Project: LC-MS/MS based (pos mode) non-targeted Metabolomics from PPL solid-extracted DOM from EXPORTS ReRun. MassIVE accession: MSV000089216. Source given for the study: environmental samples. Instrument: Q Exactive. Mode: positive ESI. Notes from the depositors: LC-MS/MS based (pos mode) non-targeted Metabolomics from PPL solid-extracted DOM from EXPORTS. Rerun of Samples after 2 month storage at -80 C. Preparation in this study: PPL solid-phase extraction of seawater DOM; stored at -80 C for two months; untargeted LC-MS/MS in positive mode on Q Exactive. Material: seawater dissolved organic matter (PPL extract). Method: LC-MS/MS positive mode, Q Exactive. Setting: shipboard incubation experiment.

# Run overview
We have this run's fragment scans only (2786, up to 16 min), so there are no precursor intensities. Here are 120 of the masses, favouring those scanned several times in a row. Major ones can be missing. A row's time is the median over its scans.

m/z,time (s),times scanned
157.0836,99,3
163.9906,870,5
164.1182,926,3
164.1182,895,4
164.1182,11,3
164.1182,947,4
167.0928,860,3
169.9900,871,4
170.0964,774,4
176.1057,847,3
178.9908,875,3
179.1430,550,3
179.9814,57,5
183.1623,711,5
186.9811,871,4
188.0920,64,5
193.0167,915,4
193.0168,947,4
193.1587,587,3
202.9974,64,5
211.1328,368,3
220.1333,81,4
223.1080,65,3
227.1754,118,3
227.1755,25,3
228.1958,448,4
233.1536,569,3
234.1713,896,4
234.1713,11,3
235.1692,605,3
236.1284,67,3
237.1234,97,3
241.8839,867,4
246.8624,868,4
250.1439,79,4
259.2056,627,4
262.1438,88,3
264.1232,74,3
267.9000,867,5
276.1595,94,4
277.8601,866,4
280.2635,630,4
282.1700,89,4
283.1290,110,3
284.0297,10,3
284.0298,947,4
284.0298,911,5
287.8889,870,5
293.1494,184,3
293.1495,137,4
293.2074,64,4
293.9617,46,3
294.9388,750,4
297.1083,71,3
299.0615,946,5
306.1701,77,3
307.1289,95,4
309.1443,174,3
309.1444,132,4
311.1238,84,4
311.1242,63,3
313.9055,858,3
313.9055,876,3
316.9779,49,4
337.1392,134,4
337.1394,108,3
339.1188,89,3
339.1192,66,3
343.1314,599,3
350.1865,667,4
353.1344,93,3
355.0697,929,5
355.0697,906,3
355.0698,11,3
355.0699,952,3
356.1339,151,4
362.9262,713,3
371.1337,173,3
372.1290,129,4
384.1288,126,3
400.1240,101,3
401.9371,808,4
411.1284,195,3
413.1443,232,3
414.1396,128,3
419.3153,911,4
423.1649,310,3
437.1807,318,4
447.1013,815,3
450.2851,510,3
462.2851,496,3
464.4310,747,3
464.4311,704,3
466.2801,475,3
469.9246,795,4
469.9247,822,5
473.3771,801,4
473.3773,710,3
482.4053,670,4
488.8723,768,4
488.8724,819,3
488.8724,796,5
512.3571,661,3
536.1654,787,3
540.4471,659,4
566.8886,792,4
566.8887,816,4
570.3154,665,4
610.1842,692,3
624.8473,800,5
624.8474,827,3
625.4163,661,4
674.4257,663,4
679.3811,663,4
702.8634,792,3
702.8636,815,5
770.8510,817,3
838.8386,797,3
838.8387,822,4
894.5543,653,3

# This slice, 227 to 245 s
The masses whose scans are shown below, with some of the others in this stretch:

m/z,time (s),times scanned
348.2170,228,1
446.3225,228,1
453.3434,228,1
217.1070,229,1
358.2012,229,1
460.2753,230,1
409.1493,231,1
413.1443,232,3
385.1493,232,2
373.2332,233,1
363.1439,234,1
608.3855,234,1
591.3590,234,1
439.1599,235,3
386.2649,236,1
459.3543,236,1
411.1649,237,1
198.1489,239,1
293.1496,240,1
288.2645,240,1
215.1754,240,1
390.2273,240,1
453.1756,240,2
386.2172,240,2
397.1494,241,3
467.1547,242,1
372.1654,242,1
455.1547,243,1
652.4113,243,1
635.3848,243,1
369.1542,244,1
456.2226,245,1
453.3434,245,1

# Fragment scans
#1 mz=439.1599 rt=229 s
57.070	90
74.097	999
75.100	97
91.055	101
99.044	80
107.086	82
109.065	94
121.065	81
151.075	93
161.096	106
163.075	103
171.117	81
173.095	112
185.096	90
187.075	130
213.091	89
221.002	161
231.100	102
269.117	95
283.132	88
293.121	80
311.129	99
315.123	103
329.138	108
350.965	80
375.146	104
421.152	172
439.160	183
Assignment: Tentative composition C21H27O10+.

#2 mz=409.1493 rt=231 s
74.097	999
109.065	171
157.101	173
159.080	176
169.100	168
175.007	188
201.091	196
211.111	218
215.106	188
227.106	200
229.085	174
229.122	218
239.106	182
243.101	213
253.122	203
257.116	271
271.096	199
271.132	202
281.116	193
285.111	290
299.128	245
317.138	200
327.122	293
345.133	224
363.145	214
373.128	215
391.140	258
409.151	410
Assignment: C20H25O9+; most likely C20H24O9 as [M+H]+. No structure assigned.

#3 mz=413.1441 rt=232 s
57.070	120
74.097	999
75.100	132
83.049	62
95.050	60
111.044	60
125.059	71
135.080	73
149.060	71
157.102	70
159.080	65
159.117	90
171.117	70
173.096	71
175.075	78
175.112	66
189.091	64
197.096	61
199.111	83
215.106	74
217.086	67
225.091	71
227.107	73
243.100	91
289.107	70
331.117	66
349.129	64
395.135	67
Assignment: The ion is C19H25O10+. A better scan would help confirm this. Much of the strong signal is not assigned to this ion.

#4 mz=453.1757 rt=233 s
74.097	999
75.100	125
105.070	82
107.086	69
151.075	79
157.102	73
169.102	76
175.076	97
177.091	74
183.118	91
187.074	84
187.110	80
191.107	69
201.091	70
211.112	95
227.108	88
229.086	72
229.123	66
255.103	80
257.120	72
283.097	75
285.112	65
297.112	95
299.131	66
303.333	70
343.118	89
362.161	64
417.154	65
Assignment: Small ions: 169.102 C13H13+, 157.102 C12H13+, 107.086 C8H11+, 105.070 C8H9+, 74.097 C4H12N+. Formula: undetermined. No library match.

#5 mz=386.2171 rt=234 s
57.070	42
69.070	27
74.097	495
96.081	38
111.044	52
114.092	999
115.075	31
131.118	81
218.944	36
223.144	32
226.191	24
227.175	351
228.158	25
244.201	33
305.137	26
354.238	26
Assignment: Tentative composition C19H32NO7+. This ion alone may not settle the call. (p = 0.71).
Fragment ions: 114.092 = C6H12NO+; 111.044 = C6H7O2+; 74.097 = C4H12N+; 57.070 = C4H9+

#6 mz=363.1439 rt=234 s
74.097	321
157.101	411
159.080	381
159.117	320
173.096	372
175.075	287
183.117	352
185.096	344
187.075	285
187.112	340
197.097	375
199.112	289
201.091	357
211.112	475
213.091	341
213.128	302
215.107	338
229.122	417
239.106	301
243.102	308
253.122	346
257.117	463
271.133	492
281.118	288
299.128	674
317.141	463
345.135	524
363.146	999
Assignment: C19H23O7+; most likely C19H22O7 as [M+H]+. No structure assigned. (p = 0.91).
Fragment ions: 363.146 = C19H23O7+ (precursor); 345.135 = C19H21O6+ loss of H2O; 299.128 = C18H19O4+ loss of CH2O2 + H2O; 281.118 = C18H17O3+; 257.117 = C16H17O3+; 243.102 = C15H15O3+; 239.106 = C16H15O2+; 229.122 = C15H17O2+; 215.107 = C14H15O2+; 213.128 = C15H17O+; 213.091 = C14H13O2+; 211.112 = C15H15O+; 201.091 = C13H13O2+; 199.112 = C14H15O+; 197.097 = C14H13O+; 187.112 = C13H15O+; 187.075 = C12H11O2+; 185.096 = C13H13O+; 183.117 = C14H15+; 175.075 = C11H11O2+; 173.096 = C12H13O+; 159.117 = C12H15+; 159.080 = C11H11O+; 157.101 = C12H13+
Candidates for C19H22O7 [M+H]+, with the chance of each: Nagilactone C, CC(C)c1oc(=O)cc2c1C(O)C1OC(=O)C3(C)C(O)C4OC4C2(C)C13: 28%; something else: 72%

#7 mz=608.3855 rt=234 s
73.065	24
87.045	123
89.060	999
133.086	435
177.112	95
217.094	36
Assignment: Formula C26H54O14, ion [M+NH4]+. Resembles HO-PEG13-OH (OCCOCCOCCOCCOCCOCCOCCOCCOCCOCCOCCOCCOCCO) but not peak for peak; possibly an isomer.
Fragment ions: 177.112 = C8H17O4+; 133.086 = C6H13O3+; 89.060 = C4H9O2+; 87.045 = C4H7O2+; 73.065 = C4H9O+

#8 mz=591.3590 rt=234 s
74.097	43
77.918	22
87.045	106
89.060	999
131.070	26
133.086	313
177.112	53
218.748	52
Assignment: Elutes with scan 7, and together they fit one molecule, C26H54O14, as [M+NH4]+ there and [M+H]+ here. C26H54O14, [M+H]+: HO-PEG13-OH or an isomer (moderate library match). OCCOCCOCCOCCOCCOCCOCCOCCOCCOCCOCCOCCOCCO.
Fragment ions: 177.112 = C8H17O4+; 133.086 = C6H13O3+; 131.070 = C6H11O3+; 89.060 = C4H9O2+; 87.045 = C4H7O2+

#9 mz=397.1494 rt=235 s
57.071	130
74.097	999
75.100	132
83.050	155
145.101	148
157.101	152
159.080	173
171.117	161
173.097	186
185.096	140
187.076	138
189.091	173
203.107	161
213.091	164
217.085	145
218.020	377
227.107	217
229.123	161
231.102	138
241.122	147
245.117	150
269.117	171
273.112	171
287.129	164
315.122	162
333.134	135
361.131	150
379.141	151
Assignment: C19H25O9+; most likely C19H24O9 as [M+H]+. No structure assigned. (p = 0.89).
Fragment ions: 333.134 = C18H21O6+ loss of CH2O2 + H2O; 287.129 = C17H19O4+; 273.112 = C16H17O4+; 269.117 = C17H17O3+; 245.117 = C15H17O3+; 241.122 = C16H17O2+; 231.102 = C14H15O3+; 229.123 = C15H17O2+; 227.107 = C15H15O2+; 213.091 = C14H13O2+; 203.107 = C13H15O2+; 189.091 = C12H13O2+; 187.076 = C12H11O2+; 185.096 = C13H13O+; 173.097 = C12H13O+; 171.117 = C13H15+; 159.080 = C11H11O+; 157.101 = C12H13+; 145.101 = C11H13+; 83.050 = C5H7O+; 57.071 = C4H9+

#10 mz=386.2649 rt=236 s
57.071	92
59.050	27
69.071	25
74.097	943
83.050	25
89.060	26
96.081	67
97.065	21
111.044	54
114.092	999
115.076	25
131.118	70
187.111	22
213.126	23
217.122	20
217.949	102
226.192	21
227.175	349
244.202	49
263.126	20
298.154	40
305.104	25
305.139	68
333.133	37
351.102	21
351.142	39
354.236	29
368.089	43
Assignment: C19H36N3O5+; most likely C19H35N3O5 as [M+H]+. No structure assigned. (p = 0.91).
Fragment ions: 244.202 = C12H26N3O2+; 227.175 = C12H23N2O2+; 131.118 = C6H15N2O+; 114.092 = C6H12NO+; 111.044 = C6H7O2+; 96.081 = C6H10N+; 74.097 = C4H12N+; 57.071 = C4H9+

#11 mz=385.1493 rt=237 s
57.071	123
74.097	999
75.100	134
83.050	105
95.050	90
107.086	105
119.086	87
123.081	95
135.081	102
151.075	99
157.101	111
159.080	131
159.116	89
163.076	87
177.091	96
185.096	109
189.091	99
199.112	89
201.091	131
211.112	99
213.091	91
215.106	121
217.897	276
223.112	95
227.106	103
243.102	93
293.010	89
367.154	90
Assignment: The ion is C18H25O9+. A better scan would help confirm this. Much of the strong signal is not assigned to this ion.

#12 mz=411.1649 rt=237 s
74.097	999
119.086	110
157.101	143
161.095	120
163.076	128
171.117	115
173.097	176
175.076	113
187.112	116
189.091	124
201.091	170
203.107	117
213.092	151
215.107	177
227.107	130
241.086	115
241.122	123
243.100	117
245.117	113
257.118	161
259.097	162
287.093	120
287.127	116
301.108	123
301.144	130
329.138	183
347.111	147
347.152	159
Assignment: Tentative composition C20H27O9+. (p = 0.58).
Fragment ions: 301.144 = C18H21O4+; 301.108 = C17H17O5+; 259.097 = C15H15O4+; 257.118 = C16H17O3+; 241.122 = C16H17O2+; 227.107 = C15H15O2+; 215.107 = C14H15O2+; 213.092 = C14H13O2+; 203.107 = C13H15O2+; 201.091 = C13H13O2+; 189.091 = C12H13O2+; 187.112 = C13H15O+; 175.076 = C11H11O2+; 173.097 = C12H13O+; 171.117 = C13H15+; 163.076 = C10H11O2+; 157.101 = C12H13+; 119.086 = C9H11+

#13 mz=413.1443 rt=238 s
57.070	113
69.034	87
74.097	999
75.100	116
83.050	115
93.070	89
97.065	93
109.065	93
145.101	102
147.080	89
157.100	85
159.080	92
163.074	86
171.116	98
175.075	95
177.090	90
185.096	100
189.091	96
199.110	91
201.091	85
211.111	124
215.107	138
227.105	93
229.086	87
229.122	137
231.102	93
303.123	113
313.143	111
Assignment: The ion is C19H25O10+. A better scan would help confirm this. Much of the strong signal is not assigned to this ion.

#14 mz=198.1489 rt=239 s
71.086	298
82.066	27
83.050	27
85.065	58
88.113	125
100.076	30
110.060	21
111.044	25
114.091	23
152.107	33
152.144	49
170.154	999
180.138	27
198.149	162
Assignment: The ion is C11H20NO2+. (p = 1.00).
Fragment ions: 198.149 = C11H20NO2+ (precursor); 170.154 = C10H20NO+ loss of CO; 152.144 = C10H18N+ loss of CH2O2; 88.113 = C5H14N+; 85.065 = C5H9O+; 71.086 = C5H11+

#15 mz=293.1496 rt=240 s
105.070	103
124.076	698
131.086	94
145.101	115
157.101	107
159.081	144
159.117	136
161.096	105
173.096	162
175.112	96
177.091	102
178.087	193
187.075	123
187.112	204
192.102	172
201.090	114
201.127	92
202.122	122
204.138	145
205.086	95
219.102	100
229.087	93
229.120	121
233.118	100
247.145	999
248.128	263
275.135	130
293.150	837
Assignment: Tentative composition C15H21N2O4+. (p = 0.52).
Fragment ions: 293.150 = C15H21N2O4+ (precursor); 248.128 = C14H18NO3+ loss of CH3NO; 247.145 = C14H19N2O2+ loss of CH2O2; 233.118 = C14H17O3+ loss of CH4N2O; 229.087 = C14H13O3+; 219.102 = C13H15O3+ loss of C2H6N2O; 205.086 = C12H13O3+ loss of C3H8N2O; 204.138 = C13H18NO+ loss of C2H3NO3; 202.122 = C13H16NO+ loss of C2H5NO3; 201.127 = C14H17O+ loss of CH4N2O3; 192.102 = C11H14NO2+; 187.112 = C13H15O+; 187.075 = C12H11O2+; 178.087 = C10H12NO2+; 177.091 = C11H13O2+; 175.112 = C12H15O+; 173.096 = C12H13O+; 161.096 = C11H13O+; 159.117 = C12H15+; 159.081 = C11H11O+; 157.101 = C12H13+; 145.101 = C11H13+; 131.086 = C10H11+; 124.076 = C7H10NO+; 105.070 = C8H9+
Candidates for C15H20N2O4 [M+H]+, with the chance of each: Epiderstatin, CC1CC(C)C(O)=NC1=CC(=O)CC1CC(=O)N=C(O)C1: 37%; something else: 63%

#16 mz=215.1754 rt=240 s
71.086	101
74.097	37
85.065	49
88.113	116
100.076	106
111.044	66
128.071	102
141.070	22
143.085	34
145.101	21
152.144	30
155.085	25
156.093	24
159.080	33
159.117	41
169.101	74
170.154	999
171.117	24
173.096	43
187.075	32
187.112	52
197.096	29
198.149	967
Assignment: C11H23N2O2+; most likely C11H22N2O2 as [M+H]+. No structure assigned. (p = 0.96). Class: Fatty Acyls.
Fragment ions: 198.149 = C11H20NO2+ loss of NH3; 170.154 = C10H20NO+ loss of CH3NO; 128.071 = C6H10NO2+ loss of C5H13N; 111.044 = C6H7O2+; 100.076 = C5H10NO+; 88.113 = C5H14N+; 85.065 = C5H9O+; 71.086 = C5H11+
Candidates for C11H22N2O2 [M+H]+, with the chance of each: N'-pentylhexanediamide, CCCCCNC(=O)CCCCC(N)=O: 38%; CCC(C)CNC(=O)CCCCC(N)=O (in silico): 7%; N'-(3-methylbutyl)hexanediamide, CC(C)CCNC(=O)CCCCC(N)=O: 4%; something else: 51%

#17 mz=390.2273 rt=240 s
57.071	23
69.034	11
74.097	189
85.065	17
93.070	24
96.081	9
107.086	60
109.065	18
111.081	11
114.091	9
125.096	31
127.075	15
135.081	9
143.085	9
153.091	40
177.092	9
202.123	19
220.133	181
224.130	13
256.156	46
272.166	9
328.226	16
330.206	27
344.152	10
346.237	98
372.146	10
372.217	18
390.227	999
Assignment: The ion is C22H32NO5+. (p = 0.98).
Fragment ions: 390.227 = C22H32NO5+ (precursor); 372.217 = C22H30NO4+ loss of H2O; 272.166 = C17H22NO2+; 256.156 = C13H22NO4+; 220.133 = C13H18NO2+; 202.123 = C13H16NO+; 177.092 = C11H13O2+; 153.091 = C9H13O2+; 143.085 = C11H11+; 135.081 = C9H11O+; 127.075 = C7H11O2+; 125.096 = C8H13O+; 114.091 = C6H12NO+; 111.081 = C7H11O+; 109.065 = C7H9O+; 107.086 = C8H11+; 96.081 = C6H10N+; 93.070 = C7H9+; 85.065 = C5H9O+; 74.097 = C4H12N+; 69.034 = C4H5O+; 57.071 = C4H9+

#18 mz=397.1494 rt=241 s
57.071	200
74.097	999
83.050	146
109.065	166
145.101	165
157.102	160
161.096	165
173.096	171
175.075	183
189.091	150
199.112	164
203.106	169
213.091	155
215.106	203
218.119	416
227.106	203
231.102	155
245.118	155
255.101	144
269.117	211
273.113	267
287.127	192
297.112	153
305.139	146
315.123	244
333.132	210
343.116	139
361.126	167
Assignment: C19H25O9+; most likely C19H24O9 as [M+H]+. No structure assigned. (p = 0.89).
Fragment ions: 315.123 = C18H19O5+; 305.139 = C17H21O5+ loss of C2H4O4; 297.112 = C18H17O4+; 273.113 = C16H17O4+; 255.101 = C16H15O3+; 245.118 = C15H17O3+; 231.102 = C14H15O3+; 227.106 = C15H15O2+; 203.106 = C13H15O2+; 199.112 = C14H15O+; 189.091 = C12H13O2+; 175.075 = C11H11O2+; 161.096 = C11H13O+; 157.102 = C12H13+; 145.101 = C11H13+; 109.065 = C7H9O+; 83.050 = C5H7O+; 57.071 = C4H9+

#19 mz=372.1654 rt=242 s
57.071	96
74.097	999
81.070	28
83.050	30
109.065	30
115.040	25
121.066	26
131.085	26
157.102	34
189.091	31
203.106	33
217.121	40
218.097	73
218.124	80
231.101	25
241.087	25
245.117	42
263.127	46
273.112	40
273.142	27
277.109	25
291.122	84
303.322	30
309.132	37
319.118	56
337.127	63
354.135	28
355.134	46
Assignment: The ion is C17H26NO8+. (p = 0.95).
Fragment ions: 319.118 = C17H19O6+ loss of 2 H2O + NH3; 291.122 = C16H19O5+; 245.117 = C15H17O3+; 57.071 = C4H9+

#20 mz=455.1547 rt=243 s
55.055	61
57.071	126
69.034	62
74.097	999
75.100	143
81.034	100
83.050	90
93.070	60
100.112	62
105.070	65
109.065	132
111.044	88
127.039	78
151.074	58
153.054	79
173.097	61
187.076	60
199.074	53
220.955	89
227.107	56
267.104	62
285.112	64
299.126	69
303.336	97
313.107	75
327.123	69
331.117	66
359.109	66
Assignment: Small ions: 127.039 C6H7O3+, 111.044 C6H7O2+, 109.065 C7H9O+, 105.070 C8H9+, 100.112 C6H14N+, 93.070 C7H9+, 83.050 C5H7O+, 81.034 C5H5O+, 74.097 C4H12N+. Formula: undetermined. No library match.

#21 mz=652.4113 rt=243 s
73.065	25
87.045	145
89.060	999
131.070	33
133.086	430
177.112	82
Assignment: Formula C28H58O15, ion [M+NH4]+. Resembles HO-PEG14-OH (OCCOCCOCCOCCOCCOCCOCCOCCOCCOCCOCCOCCOCCOCCO) but not peak for peak; possibly an isomer.
Fragment ions: 177.112 = C8H17O4+; 133.086 = C6H13O3+; 131.070 = C6H11O3+; 89.060 = C4H9O2+; 87.045 = C4H7O2+; 73.065 = C4H9O+

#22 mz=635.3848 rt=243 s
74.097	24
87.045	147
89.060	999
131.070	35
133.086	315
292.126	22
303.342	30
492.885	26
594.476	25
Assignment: Elutes with scan 21, and together they fit one molecule, C28H58O15, as [M+NH4]+ there and [M+H]+ here. Likely HO-PEG14-OH, OCCOCCOCCOCCOCCOCCOCCOCCOCCOCCOCCOCCOCCOCCO (C28H58O15, [M+H]+). (p = 0.82). Class: Organooxygen compounds.
Fragment ions: 133.086 = C6H13O3+ from *CCOCCOCCO; 89.060 = C4H9O2+ from *CCOCCO; 87.045 = C4H7O2+
Candidates for C28H58O15 [M+H]+, with the chance of each: HO-PEG14-OH, OCCOCCOCCOCCOCCOCCOCCOCCOCCOCCOCCOCCOCCOCCO: 82%; something else: 18%

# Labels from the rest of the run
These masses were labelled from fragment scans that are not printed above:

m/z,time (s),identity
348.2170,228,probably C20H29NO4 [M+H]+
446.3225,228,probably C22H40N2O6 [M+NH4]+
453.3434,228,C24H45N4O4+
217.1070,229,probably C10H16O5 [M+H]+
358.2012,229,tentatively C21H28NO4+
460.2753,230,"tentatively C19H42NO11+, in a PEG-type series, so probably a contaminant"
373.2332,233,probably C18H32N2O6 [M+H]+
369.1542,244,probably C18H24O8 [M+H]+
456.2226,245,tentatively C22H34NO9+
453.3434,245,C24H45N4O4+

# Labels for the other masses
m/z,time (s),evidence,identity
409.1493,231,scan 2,probably C20H24O9 [M+H]+
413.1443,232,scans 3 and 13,probably C19H25O10+ (the spectrum may be mixed)
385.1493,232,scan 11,probably C18H25O9+ (the spectrum may be mixed)
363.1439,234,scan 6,probably C19H22O7 [M+H]+
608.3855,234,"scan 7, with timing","probably [M+NH4]+ of the molecule that gives 591.3590 (tentatively HO-PEG13-OH or an isomer), usually a lab contaminant"
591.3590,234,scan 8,"tentatively HO-PEG13-OH or an isomer, C26H54O14 [M+H]+, usually a lab contaminant"
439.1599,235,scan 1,tentatively C21H27O10+
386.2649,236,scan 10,probably C19H35N3O5 [M+H]+
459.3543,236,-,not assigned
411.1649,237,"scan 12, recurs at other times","tentatively C20H27O9+ (perhaps background, or a peak's tail)"
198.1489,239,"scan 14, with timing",probably [M+H-NH3]+ of the molecule that gives 215.1754 (C11H22N2O2)
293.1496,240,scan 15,tentatively C15H21N2O4+
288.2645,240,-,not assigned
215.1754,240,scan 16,probably C11H22N2O2 [M+H]+
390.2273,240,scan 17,C22H32NO5+
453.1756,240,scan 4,not assigned
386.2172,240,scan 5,tentatively C19H32NO7+
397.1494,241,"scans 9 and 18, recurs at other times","probably C19H24O9 [M+H]+ (perhaps background, or a peak's tail)"
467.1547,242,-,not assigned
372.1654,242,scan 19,C17H26NO8+
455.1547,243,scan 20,not assigned
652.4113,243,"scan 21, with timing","probably [M+NH4]+ of the molecule that gives 635.3848 (likely HO-PEG14-OH), usually a lab contaminant"
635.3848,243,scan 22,"likely HO-PEG14-OH, C28H58O15 [M+H]+, usually a lab contaminant"

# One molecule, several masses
- At 234 s, 2 masses probably come from one molecule, tentatively HO-PEG13-OH or an isomer (C26H54O14), usually a lab contaminant: 591.3590 [M+H]+ and 608.3855 [M+NH4]+.
- At 240 s, 2 masses probably come from one molecule, C11H22N2O2: 215.1754 [M+H]+ and 198.1489 [M+H-NH3]+.
- At 243 s, 2 masses probably come from one molecule, likely HO-PEG14-OH (C28H58O15), usually a lab contaminant: 635.3848 [M+H]+ and 652.4113 [M+NH4]+.